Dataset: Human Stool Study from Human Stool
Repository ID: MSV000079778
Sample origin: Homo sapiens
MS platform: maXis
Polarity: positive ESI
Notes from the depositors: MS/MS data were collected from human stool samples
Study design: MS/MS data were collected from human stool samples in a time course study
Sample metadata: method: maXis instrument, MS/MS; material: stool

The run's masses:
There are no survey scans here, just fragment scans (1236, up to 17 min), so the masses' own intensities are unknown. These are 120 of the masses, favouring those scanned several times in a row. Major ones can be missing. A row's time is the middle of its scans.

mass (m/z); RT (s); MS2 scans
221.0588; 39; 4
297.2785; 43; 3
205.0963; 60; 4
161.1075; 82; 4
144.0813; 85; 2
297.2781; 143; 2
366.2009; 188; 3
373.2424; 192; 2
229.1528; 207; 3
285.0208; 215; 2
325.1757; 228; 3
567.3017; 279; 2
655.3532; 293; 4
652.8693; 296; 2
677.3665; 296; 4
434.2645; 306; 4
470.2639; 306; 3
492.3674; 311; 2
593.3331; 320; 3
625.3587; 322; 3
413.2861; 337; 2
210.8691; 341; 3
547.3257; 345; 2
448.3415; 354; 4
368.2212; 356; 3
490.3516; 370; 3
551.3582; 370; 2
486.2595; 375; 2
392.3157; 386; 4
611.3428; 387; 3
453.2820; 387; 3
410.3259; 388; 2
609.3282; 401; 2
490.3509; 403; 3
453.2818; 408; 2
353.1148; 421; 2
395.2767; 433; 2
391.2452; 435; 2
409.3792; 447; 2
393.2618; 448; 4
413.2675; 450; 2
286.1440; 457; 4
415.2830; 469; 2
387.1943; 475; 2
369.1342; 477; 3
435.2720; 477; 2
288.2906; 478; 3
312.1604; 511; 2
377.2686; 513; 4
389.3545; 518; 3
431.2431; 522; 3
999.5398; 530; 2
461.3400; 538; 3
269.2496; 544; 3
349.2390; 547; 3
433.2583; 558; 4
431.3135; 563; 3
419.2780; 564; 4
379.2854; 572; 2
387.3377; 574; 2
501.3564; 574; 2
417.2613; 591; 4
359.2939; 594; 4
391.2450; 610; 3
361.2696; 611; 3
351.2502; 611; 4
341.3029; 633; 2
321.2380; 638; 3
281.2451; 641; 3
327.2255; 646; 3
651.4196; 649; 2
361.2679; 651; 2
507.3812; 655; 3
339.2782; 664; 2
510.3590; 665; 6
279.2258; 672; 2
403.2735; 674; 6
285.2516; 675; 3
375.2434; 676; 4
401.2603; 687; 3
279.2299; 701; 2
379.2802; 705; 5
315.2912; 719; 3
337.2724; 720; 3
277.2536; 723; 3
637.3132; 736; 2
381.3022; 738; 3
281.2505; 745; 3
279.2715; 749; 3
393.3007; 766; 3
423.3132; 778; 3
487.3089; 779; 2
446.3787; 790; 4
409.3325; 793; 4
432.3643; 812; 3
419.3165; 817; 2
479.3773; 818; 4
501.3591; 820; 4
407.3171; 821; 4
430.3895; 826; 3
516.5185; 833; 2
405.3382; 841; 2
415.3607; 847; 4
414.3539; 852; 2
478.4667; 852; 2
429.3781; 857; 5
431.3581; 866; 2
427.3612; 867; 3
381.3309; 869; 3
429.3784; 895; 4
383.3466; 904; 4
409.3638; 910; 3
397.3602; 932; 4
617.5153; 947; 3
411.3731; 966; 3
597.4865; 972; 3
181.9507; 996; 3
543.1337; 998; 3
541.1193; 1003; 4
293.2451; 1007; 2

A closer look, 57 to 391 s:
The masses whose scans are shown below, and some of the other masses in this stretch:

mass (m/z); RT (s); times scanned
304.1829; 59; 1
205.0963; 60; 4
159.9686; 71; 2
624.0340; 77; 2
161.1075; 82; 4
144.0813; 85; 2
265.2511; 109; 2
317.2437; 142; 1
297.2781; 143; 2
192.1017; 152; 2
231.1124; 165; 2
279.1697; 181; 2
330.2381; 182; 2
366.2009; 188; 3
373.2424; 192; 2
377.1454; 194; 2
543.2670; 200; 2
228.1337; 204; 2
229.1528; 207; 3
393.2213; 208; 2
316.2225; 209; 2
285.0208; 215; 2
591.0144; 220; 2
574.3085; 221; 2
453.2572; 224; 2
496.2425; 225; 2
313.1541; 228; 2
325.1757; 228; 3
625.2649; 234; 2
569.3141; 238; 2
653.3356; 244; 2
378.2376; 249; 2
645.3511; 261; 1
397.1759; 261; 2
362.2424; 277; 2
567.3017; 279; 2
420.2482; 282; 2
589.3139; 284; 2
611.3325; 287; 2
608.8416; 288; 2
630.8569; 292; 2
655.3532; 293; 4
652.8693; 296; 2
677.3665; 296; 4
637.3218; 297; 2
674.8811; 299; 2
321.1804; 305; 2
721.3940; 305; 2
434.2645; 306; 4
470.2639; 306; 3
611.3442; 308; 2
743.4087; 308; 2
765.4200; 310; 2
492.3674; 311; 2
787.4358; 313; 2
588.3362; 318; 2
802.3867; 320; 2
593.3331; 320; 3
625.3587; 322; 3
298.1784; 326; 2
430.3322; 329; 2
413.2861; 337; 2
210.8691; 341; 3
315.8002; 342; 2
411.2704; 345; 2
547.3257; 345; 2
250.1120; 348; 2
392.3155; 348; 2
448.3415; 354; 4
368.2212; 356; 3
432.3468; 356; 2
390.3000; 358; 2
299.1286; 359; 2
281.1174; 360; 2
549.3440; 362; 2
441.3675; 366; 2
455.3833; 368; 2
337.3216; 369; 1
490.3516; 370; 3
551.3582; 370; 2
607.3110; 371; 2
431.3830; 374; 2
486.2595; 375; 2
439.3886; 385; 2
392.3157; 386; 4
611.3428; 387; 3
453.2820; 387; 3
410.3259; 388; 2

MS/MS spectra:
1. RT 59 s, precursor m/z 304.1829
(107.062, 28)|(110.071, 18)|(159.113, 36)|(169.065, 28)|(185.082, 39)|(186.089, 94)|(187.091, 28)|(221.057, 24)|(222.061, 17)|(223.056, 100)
Unassigned.

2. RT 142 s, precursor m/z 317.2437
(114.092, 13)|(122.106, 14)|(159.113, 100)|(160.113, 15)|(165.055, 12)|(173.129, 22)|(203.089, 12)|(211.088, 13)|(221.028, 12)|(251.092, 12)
Ranked ion formulas (unconfirmed): C16H33N2O4+ 0.10.

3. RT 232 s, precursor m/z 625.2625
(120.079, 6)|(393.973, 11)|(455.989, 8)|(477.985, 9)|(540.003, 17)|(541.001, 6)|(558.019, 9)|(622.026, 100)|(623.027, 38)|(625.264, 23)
Ion formula probably C36H37N2O8+. Much of the strong signal is not assigned to this ion.

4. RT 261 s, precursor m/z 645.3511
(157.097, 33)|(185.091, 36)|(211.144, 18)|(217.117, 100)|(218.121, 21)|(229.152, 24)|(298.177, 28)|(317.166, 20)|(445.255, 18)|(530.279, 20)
No annotation.

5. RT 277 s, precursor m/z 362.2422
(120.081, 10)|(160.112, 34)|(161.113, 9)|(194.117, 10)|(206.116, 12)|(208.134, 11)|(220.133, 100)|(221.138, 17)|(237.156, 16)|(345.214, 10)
Ranked ion formulas (unconfirmed): C18H33N3NaO3+ 0.11. Precursor loses NH3 to 345.214.

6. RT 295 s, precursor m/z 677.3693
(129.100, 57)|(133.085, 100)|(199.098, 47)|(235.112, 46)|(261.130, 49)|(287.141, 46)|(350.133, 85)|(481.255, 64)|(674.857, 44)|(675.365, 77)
Best formula C39H45FN8O2 as [M+H]+; not identified further.

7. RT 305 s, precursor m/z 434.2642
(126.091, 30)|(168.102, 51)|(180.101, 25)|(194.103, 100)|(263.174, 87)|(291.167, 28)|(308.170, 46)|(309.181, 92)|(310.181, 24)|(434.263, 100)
The ion is C23H36N3O5+. Confidence 0.94.
Assigned peaks: 126.091 C7H12NO+; 168.102 C9H14NO2+; 180.101 C10H14NO2+; 194.103 C7H16NO5+; 309.181 C16H25N2O4+; 434.263 precursor

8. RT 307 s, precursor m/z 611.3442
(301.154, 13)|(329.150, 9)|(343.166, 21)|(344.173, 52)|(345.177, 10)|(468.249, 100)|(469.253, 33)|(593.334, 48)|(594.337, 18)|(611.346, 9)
C33H47N4O7+; most likely C33H46N4O7 as [M+H]+. No structure assigned. Confidence 0.99. Likely class: Tetrapyrroles and derivatives.
Assigned peaks: 344.173 C16H26NO7+; 468.249 C26H34N3O5+; 593.334 C33H45N4O6+ loss of H2O; 611.346 precursor
Candidates for C33H46N4O7 [M+H]+, with the chance of each: CCC1C(C=C2NC(Cc3[nH]c(CC4NC(=O)C(C(C)O)=C4C)c(C)c3CCC(=O)O)=C(CCC(=O)O)C2C)NC(=O)C1C: 6%; CC=C1C(O)NC(Cc2[nH]c(C=c3[nH]c(=C(O)C4NC(=O)C(C)C4CC)c(C)c3CCC(=O)O)c(CCC(=O)O)c2C)C1C: 6%; something else: 88%

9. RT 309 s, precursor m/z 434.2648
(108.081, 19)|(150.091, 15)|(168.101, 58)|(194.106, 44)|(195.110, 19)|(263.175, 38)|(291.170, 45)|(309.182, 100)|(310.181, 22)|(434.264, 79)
The ion is C23H36N3O5+. Confidence 0.94.
Assigned peaks: 108.081 C7H10N+; 150.091 C9H12NO+; 168.101 C9H14NO2+; 263.175 C15H23N2O2+; 291.170 C16H23N2O3+; 309.182 C16H25N2O4+; 310.181 C20H24NO2+; 434.264 precursor

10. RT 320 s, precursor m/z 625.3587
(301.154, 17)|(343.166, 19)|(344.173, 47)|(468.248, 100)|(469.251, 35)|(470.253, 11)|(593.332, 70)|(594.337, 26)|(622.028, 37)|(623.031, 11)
C34H49N4O7+; most likely C34H48N4O7 as [M+H]+. No structure assigned. Confidence 0.94. Likely class: Tetrapyrroles and derivatives.
Assigned peaks: 344.173 C16H26NO7+; 468.248 C26H34N3O5+; 593.332 C33H45N4O6+ loss of CH4O

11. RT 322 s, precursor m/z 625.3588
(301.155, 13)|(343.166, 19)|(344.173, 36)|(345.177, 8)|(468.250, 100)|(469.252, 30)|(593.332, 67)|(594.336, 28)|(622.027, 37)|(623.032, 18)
C34H49N4O7+; most likely C34H48N4O7 as [M+H]+. No structure assigned. Confidence 0.93. Likely class: Tetrapyrroles and derivatives.
Assigned peaks: 593.332 C33H45N4O6+ loss of CH4O

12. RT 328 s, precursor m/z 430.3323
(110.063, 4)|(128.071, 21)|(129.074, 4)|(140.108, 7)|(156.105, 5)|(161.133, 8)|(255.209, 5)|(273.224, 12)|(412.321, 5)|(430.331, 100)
Ion formula probably C27H44NO3+. Confidence 0.88.
Assigned peaks: 128.071 C6H10NO2+; 140.108 C8H14NO+; 161.133 C12H17+; 255.209 C19H27+; 273.224 C19H29O+; 412.321 C27H42NO2+ loss of H2O; 430.331 precursor

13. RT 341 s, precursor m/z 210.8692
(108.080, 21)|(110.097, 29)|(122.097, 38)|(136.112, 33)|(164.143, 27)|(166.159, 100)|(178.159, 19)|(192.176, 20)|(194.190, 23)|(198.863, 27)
Unknown.

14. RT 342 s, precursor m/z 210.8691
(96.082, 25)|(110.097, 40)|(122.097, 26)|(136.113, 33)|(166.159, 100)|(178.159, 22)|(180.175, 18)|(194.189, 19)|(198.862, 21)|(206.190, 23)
No annotation.

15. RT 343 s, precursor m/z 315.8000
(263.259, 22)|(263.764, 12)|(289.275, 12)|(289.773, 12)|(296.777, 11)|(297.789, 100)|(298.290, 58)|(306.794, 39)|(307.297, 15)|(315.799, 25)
Precursor loses H2O to 297.789.

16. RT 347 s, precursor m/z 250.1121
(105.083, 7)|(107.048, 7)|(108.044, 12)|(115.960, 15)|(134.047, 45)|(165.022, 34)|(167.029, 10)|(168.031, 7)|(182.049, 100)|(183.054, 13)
Ranked ion formulas (unconfirmed): C10H20NO4S+ 0.20. Precursor loses C5H8 to 182.049.

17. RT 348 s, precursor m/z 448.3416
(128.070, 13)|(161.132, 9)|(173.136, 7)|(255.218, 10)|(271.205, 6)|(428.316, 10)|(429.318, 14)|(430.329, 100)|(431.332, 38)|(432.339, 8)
Ion formula probably C27H46NO4+. This scan alone may not settle the call. Confidence 0.78.
Assigned peaks: 128.070 C6H10NO2+; 161.132 C12H17+; 271.205 C19H27O+; 430.329 C27H44NO3+ loss of H2O

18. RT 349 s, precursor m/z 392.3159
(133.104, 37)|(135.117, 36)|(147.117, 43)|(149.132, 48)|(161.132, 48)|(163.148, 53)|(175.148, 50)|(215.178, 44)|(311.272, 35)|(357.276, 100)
Ion formula probably C24H42NO3+. Confidence 0.65. Likely class: Steroids and steroid derivatives.
Assigned peaks: 135.117 C10H15+; 147.117 C11H15+; 149.132 C11H17+; 161.132 C12H17+; 163.148 C12H19+; 175.148 C13H19+; 215.178 C16H23+; 311.272 C23H35+; 357.276 C24H37O2+ loss of H2O + NH3

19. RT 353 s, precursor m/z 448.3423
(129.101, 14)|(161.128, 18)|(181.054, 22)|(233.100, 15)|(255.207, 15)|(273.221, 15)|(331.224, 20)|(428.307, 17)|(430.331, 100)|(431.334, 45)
Ion formula probably C27H46NO4+. Much of the strong signal is not assigned to this ion.

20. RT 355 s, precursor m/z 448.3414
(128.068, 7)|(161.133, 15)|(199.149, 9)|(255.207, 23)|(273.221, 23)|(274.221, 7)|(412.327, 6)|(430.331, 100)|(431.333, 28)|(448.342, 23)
The ion is C27H46NO4+. Confidence 1.00. Likely class: Steroids and steroid derivatives.
Assigned peaks: 161.133 C12H17+; 199.149 C15H19+; 273.221 C19H29O+; 412.327 C27H42NO2+ loss of 2 H2O; 430.331 C27H44NO3+ loss of H2O; 448.342 precursor

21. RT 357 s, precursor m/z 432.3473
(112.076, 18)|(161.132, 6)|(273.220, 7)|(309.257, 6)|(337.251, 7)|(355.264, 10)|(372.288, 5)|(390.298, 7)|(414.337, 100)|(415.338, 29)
[M+H]+ of C27H45NO3; a weak lead is CC1CNC2C(C)C3C(CC4C5CCC6CC(O)CCC6(C)C5CCC43C)OC2(O)C1 or something close to it. Confidence 0.50. Likely class: Steroids and steroid derivatives.
Assigned peaks: 112.076 C6H10NO+; 161.132 C12H17+; 273.220 C19H29O+; 337.251 C24H33O+; 355.264 C24H35O2+; 372.288 C24H38NO2+ loss of C3H8O; 390.298 C24H40NO3+ loss of C3H6; 414.337 C27H44NO2+ loss of H2O
Candidates for C27H45NO3 [M+H]+, with the chance of each: CC1CNC2C(C)C3C(CC4C5CCC6CC(O)CCC6(C)C5CCC43C)OC2(O)C1: 35%; CC1CNC2(CC1O)OC1CC3C4CCC5CC(O)CCC5(C)C4CCC3(C)C1C2C: 6%; Peimine, CC1CCC2N(C1)CC1C3CC4C(CC(O)C5CC(O)CCC54C)C3CCC1C2(C)O: 3%; something else: 56%

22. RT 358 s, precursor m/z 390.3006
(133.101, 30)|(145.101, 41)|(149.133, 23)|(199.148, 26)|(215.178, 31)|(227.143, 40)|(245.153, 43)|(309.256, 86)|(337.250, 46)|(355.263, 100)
C24H40NO3+; most likely C24H39NO3 as [M+H]+. No structure assigned. Confidence 0.76. Likely class: Steroids and steroid derivatives.
Assigned peaks: 133.101 C10H13+; 145.101 C11H13+; 149.133 C11H17+; 199.148 C15H19+; 215.178 C16H23+; 245.153 C16H21O2+; 309.256 C23H33+; 337.250 C24H33O+ loss of 2 H2O + NH3; 355.263 C24H35O2+ loss of H2O + NH3

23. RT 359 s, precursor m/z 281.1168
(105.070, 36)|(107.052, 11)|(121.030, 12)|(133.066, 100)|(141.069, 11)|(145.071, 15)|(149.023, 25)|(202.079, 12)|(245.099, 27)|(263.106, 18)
C18H17O3+; most likely C18H16O3 as [M+H]+. No structure assigned. Confidence 0.71.
Assigned peaks: 105.070 C8H9+; 121.030 C7H5O2+; 133.066 C9H9O+; 141.069 C11H9+; 149.023 C8H5O3+; 245.099 C18H13O+ loss of 2 H2O; 263.106 C18H15O2+ loss of H2O

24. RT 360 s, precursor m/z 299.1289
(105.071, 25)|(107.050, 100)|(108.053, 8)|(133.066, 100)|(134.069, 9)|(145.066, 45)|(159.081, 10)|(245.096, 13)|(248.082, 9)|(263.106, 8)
Formula C18H18O4, ion [M+H]+. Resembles Enterolactone (c1ccc(CC2COC(=O)C2Cc2cccc(O)c2)cc1O) but not peak for peak; possibly an isomer. Class: Lignans, neolignans and related compounds / Furanoid lignans.
Assigned peaks: 105.071 C8H9+; 107.050 C7H7O+; 133.066 C9H9O+; 145.066 C10H9O+; 159.081 C11H11O+; 245.096 C18H13O+ loss of 3 H2O

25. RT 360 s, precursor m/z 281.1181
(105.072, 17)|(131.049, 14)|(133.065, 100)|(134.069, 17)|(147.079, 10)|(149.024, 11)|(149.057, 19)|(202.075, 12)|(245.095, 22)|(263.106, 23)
Comes out with scan 24, and together they fit one molecule, C18H18O4, as [M+H]+ there and [M+H-H2O]+ here. That would make the ion C18H17O3+.
Assigned peaks: 105.072 C8H9+; 131.049 C9H7O+; 133.065 C9H9O+; 147.079 C10H11O+; 149.024 C8H5O3+; 245.095 C18H13O+ loss of 2 H2O; 263.106 C18H15O2+ loss of H2O
Candidates for C18H18O4 [M+H-H2O]+, with the chance of each: Enterolactone, O=C1OCC(Cc2cccc(O)c2)C1Cc1cccc(O)c1: 10%; something else: 90%

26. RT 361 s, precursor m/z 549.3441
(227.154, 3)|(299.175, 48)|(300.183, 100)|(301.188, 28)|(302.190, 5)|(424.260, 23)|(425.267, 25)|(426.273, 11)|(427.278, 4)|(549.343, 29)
C32H45N4O4+; most likely C32H44N4O4 as [M+H]+. No structure assigned. Confidence 0.82. Likely class: Tetrapyrroles and derivatives. This scan alone may not settle the call.
Assigned peaks: 424.260 C25H34N3O3+; 425.267 C27H37O4+; 426.273 C25H36N3O3+; 549.343 precursor

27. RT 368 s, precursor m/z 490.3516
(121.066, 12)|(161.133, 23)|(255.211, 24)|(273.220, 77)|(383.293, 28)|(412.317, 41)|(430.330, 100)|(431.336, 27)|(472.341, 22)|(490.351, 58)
C29H48NO5+; most likely C29H47NO5 as [M+H]+. No structure assigned. Confidence 0.93. Likely class: Steroids and steroid derivatives.
Assigned peaks: 121.066 C8H9O+; 161.133 C12H17+; 255.211 C19H27+; 273.220 C19H29O+; 383.293 C26H39O2+; 430.330 C27H44NO3+ loss of C2H4O2; 472.341 C29H46NO4+ loss of H2O; 490.351 precursor
Candidates for C29H47NO5 [M+H]+, with the chance of each: CC(=O)OC1CC(CO)CNC12OC1CC3C4CCC5CC(O)CCC5(C)C4CCC3(C)C1C2C (in silico): 15%; CC(=O)OC1CCC2(C)C(CCC3C2CCC2(C)C3CC3OC4(NCC(CO)CC4O)C(C)C32)C1 (in silico): 3%; something else: 82%

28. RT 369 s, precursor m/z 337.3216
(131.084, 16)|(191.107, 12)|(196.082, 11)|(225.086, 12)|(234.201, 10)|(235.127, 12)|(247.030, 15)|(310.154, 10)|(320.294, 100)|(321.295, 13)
Ranked ion formulas (unconfirmed): C21H41N2O+ 0.36. Precursor loses NH3 to 320.294.

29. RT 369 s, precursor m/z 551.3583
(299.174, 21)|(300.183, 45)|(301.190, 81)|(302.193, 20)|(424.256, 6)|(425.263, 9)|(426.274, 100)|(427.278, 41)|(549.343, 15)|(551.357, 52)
Ion formula probably C32H47N4O4+. Confidence 0.50.
Assigned peaks: 424.256 C25H34N3O3+; 425.263 C29H33N2O+; 426.274 C25H36N3O3+; 551.357 precursor

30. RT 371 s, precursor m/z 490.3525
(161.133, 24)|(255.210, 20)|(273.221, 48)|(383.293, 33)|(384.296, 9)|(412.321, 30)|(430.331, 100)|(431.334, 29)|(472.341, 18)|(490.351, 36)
C29H48NO5+; most likely C29H47NO5 as [M+H]+. No structure assigned. Confidence 0.94. Likely class: Steroids and steroid derivatives.
Assigned peaks: 161.133 C12H17+; 255.210 C19H27+; 273.221 C19H29O+; 383.293 C26H39O2+; 412.321 C27H42NO2+ loss of C2H6O3; 430.331 C27H44NO3+ loss of C2H4O2; 472.341 C29H46NO4+ loss of H2O; 490.351 precursor
Candidates for C29H47NO5 [M+H]+, with the chance of each: CC(=O)OC1CC(CO)CNC12OC1CC3C4CCC5CC(O)CCC5(C)C4CCC3(C)C1C2C (in silico): 15%; CC(=O)OC1CCC2(C)C(CCC3C2CCC2(C)C3CC3OC4(NCC(CO)CC4O)C(C)C32)C1 (in silico): 3%; something else: 82%

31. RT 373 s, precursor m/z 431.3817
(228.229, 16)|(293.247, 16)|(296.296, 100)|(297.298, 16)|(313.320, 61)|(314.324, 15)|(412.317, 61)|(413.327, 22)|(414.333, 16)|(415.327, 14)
Unknown.

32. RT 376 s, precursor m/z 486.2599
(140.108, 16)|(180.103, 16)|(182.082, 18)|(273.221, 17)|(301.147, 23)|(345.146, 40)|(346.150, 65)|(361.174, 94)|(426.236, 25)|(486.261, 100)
C26H36N3O6+; most likely C26H35N3O6 as [M+H]+. No structure assigned. This scan alone may not settle the call. Confidence 0.71.
Assigned peaks: 140.108 C8H14NO+; 180.103 C10H14NO2+; 182.082 C9H12NO3+; 301.147 C18H21O4+; 361.174 C19H25N2O5+; 426.236 C24H32N3O4+ loss of C2H4O2; 486.261 precursor

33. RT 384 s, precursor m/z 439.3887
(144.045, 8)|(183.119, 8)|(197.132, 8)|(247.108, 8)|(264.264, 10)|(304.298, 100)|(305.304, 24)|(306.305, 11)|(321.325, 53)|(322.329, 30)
Ranked ion formulas (unconfirmed): C26H51N2O3+ 0.09.

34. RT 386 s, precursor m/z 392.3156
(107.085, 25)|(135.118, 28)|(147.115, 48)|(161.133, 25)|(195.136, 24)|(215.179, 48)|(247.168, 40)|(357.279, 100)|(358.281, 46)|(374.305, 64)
Ion formula probably C24H42NO3+. This scan alone may not settle the call. Confidence 0.83.
Assigned peaks: 107.085 C8H11+; 135.118 C10H15+; 147.115 C11H15+; 161.133 C12H17+; 195.136 C12H19O2+; 215.179 C16H23+; 247.168 C16H23O2+; 357.279 C24H37O2+ loss of H2O + NH3; 374.305 C24H40NO2+ loss of H2O

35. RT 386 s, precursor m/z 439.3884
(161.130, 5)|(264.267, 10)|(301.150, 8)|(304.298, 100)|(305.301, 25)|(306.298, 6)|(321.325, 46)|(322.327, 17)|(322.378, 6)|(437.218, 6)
Ranked ion formulas (unconfirmed): C26H51N2O3+ 0.14.

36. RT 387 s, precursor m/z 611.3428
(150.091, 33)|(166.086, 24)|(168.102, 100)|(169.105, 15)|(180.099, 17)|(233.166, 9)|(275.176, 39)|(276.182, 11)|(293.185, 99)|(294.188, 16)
C33H47N4O7+; most likely C33H46N4O7 as [M+H]+. No structure assigned. Confidence 0.82. Likely class: Tetrapyrroles and derivatives.
Assigned peaks: 150.091 C9H12NO+; 166.086 C9H12NO2+; 168.102 C9H14NO2+; 180.099 C5H14N3O4+; 233.166 C14H21N2O+; 276.182 C13H26NO5+

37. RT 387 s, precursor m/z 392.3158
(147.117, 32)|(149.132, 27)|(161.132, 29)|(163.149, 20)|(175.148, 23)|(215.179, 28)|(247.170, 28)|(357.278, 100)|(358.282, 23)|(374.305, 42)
The ion is C24H42NO3+. Confidence 1.00. Likely class: Steroids and steroid derivatives.
Assigned peaks: 147.117 C11H15+; 149.132 C11H17+; 161.132 C12H17+; 163.149 C12H19+; 175.148 C13H19+; 215.179 C16H23+; 247.170 C16H23O2+; 357.278 C24H37O2+ loss of H2O + NH3; 374.305 C24H40NO2+ loss of H2O

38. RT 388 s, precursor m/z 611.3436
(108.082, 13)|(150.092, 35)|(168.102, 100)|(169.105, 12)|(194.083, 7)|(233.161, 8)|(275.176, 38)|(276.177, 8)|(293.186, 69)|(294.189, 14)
C33H47N4O7+; most likely C33H46N4O7 as [M+H]+. No structure assigned. Confidence 0.83. Likely class: Tetrapyrroles and derivatives.
Assigned peaks: 108.082 C7H10N+; 150.092 C9H12NO+; 168.102 C9H14NO2+; 194.083 C10H12NO3+; 233.161 C9H21N4O3+; 275.176 C16H23N2O2+

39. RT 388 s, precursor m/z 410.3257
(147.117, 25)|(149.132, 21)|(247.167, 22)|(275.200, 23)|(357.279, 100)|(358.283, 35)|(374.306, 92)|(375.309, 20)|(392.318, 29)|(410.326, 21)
Ion formula probably C24H44NO4+. Confidence 0.82.
Assigned peaks: 147.117 C11H15+; 149.132 C11H17+; 357.279 C24H37O2+ loss of 2 H2O + NH3; 374.306 C24H40NO2+ loss of 2 H2O; 392.318 C24H42NO3+ loss of H2O; 410.326 precursor

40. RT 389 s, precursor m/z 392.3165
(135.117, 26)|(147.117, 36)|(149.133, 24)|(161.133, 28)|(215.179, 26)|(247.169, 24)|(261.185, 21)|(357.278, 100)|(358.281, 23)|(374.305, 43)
The ion is C24H42NO3+. Confidence 1.00. Likely class: Steroids and steroid derivatives.
Assigned peaks: 135.117 C10H15+; 147.117 C11H15+; 149.133 C11H17+; 161.133 C12H17+; 215.179 C16H23+; 247.169 C16H23O2+; 261.185 C17H25O2+; 357.278 C24H37O2+ loss of H2O + NH3; 374.305 C24H40NO2+ loss of H2O

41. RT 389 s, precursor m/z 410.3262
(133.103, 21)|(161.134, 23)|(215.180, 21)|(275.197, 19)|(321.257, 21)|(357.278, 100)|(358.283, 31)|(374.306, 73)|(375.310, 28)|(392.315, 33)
Ion formula probably C24H44NO4+. Confidence 0.82.
Assigned peaks: 133.103 C10H13+; 161.134 C12H17+; 215.180 C16H23+; 321.257 C24H33+; 357.278 C24H37O2+ loss of 2 H2O + NH3; 374.306 C24H40NO2+ loss of 2 H2O; 392.315 C24H42NO3+ loss of H2O

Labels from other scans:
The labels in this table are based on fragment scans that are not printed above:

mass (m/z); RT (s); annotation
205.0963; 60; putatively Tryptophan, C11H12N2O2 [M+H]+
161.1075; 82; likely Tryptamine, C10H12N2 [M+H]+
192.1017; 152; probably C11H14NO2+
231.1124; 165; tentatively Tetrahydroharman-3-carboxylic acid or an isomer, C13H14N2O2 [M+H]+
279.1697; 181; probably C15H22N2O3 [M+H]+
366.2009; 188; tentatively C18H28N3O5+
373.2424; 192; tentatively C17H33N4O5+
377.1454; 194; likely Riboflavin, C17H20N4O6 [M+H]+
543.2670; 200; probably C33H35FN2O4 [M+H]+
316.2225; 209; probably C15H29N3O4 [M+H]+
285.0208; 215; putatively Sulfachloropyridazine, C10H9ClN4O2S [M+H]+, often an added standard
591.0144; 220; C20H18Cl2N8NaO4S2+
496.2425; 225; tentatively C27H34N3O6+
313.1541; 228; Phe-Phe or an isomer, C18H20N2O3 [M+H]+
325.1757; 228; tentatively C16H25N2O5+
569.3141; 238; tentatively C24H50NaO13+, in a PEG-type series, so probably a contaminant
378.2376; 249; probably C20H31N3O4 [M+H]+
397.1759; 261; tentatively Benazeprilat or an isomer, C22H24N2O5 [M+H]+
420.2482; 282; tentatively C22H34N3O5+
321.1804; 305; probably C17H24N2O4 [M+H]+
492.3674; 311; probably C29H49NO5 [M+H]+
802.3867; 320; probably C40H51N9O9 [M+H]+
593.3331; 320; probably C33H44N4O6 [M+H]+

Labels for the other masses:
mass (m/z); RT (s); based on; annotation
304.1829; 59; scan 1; unassigned
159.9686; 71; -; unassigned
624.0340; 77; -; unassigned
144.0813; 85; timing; probably [M+H-NH3]+ of the molecule that gives 161.1075 (likely Tryptamine)
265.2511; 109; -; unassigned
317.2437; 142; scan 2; unassigned
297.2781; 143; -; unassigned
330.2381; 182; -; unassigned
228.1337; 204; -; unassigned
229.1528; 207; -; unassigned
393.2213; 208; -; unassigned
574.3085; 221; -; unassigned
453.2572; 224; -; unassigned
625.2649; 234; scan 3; tentatively C36H37N2O8+ (the spectrum may be mixed)
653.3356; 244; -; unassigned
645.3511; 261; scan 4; unassigned
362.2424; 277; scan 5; unassigned
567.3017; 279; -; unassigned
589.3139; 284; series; probably an ethoxylated polymer, one of a series 44.026 Da apart in neutral mass
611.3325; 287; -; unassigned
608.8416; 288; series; probably an ethoxylated polymer, one of a series 44.026 Da apart in neutral mass
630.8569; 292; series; probably an ethoxylated polymer, one of a series 44.026 Da apart in neutral mass
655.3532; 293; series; probably an ethoxylated polymer, one of a series 44.026 Da apart in neutral mass
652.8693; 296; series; probably an ethoxylated polymer, one of a series 44.026 Da apart in neutral mass
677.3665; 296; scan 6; probably C39H45FN8O2 [M+H]+
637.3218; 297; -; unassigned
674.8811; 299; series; probably an ethoxylated polymer, one of a series 44.026 Da apart in neutral mass
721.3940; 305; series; probably an ethoxylated polymer, one of a series 44.026 Da apart in neutral mass
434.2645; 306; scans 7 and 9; C23H36N3O5+
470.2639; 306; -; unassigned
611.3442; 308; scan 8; probably C33H46N4O7 [M+H]+
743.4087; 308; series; probably an ethoxylated polymer, one of a series 44.026 Da apart in neutral mass
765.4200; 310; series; probably an ethoxylated polymer, one of a series 44.026 Da apart in neutral mass
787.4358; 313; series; probably an ethoxylated polymer, one of a series 44.026 Da apart in neutral mass
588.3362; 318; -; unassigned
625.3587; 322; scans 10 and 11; probably C34H48N4O7 [M+H]+
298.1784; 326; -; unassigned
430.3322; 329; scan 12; tentatively C27H44NO3+
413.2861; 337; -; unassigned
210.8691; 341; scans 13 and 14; unassigned
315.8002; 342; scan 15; unassigned
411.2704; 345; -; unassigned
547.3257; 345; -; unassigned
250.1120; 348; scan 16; unassigned
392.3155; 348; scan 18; tentatively C24H42NO3+
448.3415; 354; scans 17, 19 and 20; tentatively C27H46NO4+
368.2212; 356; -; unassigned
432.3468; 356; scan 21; tentatively CC1CNC2C(C)C3C(CC4C5CCC6CC(O)CCC6(C)C5CCC43C)OC2(O)C1 or an isomer, C27H45NO3 [M+H]+
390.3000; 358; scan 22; probably C24H39NO3 [M+H]+
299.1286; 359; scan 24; tentatively Enterolactone or an isomer, C18H18O4 [M+H]+
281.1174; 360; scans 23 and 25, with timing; probably [M+H-H2O]+ of the molecule that gives 299.1286 (tentatively Enterolactone or an isomer)
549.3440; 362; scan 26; probably C32H44N4O4 [M+H]+
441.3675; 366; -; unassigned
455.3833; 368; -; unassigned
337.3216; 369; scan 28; unassigned
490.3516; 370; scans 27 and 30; probably C29H47NO5 [M+H]+
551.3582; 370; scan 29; tentatively C32H47N4O4+
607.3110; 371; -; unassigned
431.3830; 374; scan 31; unassigned
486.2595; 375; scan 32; probably C26H35N3O6 [M+H]+
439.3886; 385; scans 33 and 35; unassigned
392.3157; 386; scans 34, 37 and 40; tentatively C24H42NO3+
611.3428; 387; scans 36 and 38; probably C33H46N4O7 [M+H]+
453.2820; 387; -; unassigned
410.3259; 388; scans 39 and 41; tentatively C24H44NO4+

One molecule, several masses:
- At 82 s, 2 masses probably come from one molecule, likely Tryptamine (C10H12N2): 161.1075 [M+H]+ and 144.0813 [M+H-NH3]+.
- At 359 s, 2 masses probably come from one molecule, tentatively Enterolactone or an isomer (C18H18O4): 299.1286 [M+H]+ and 281.1174 [M+H-H2O]+.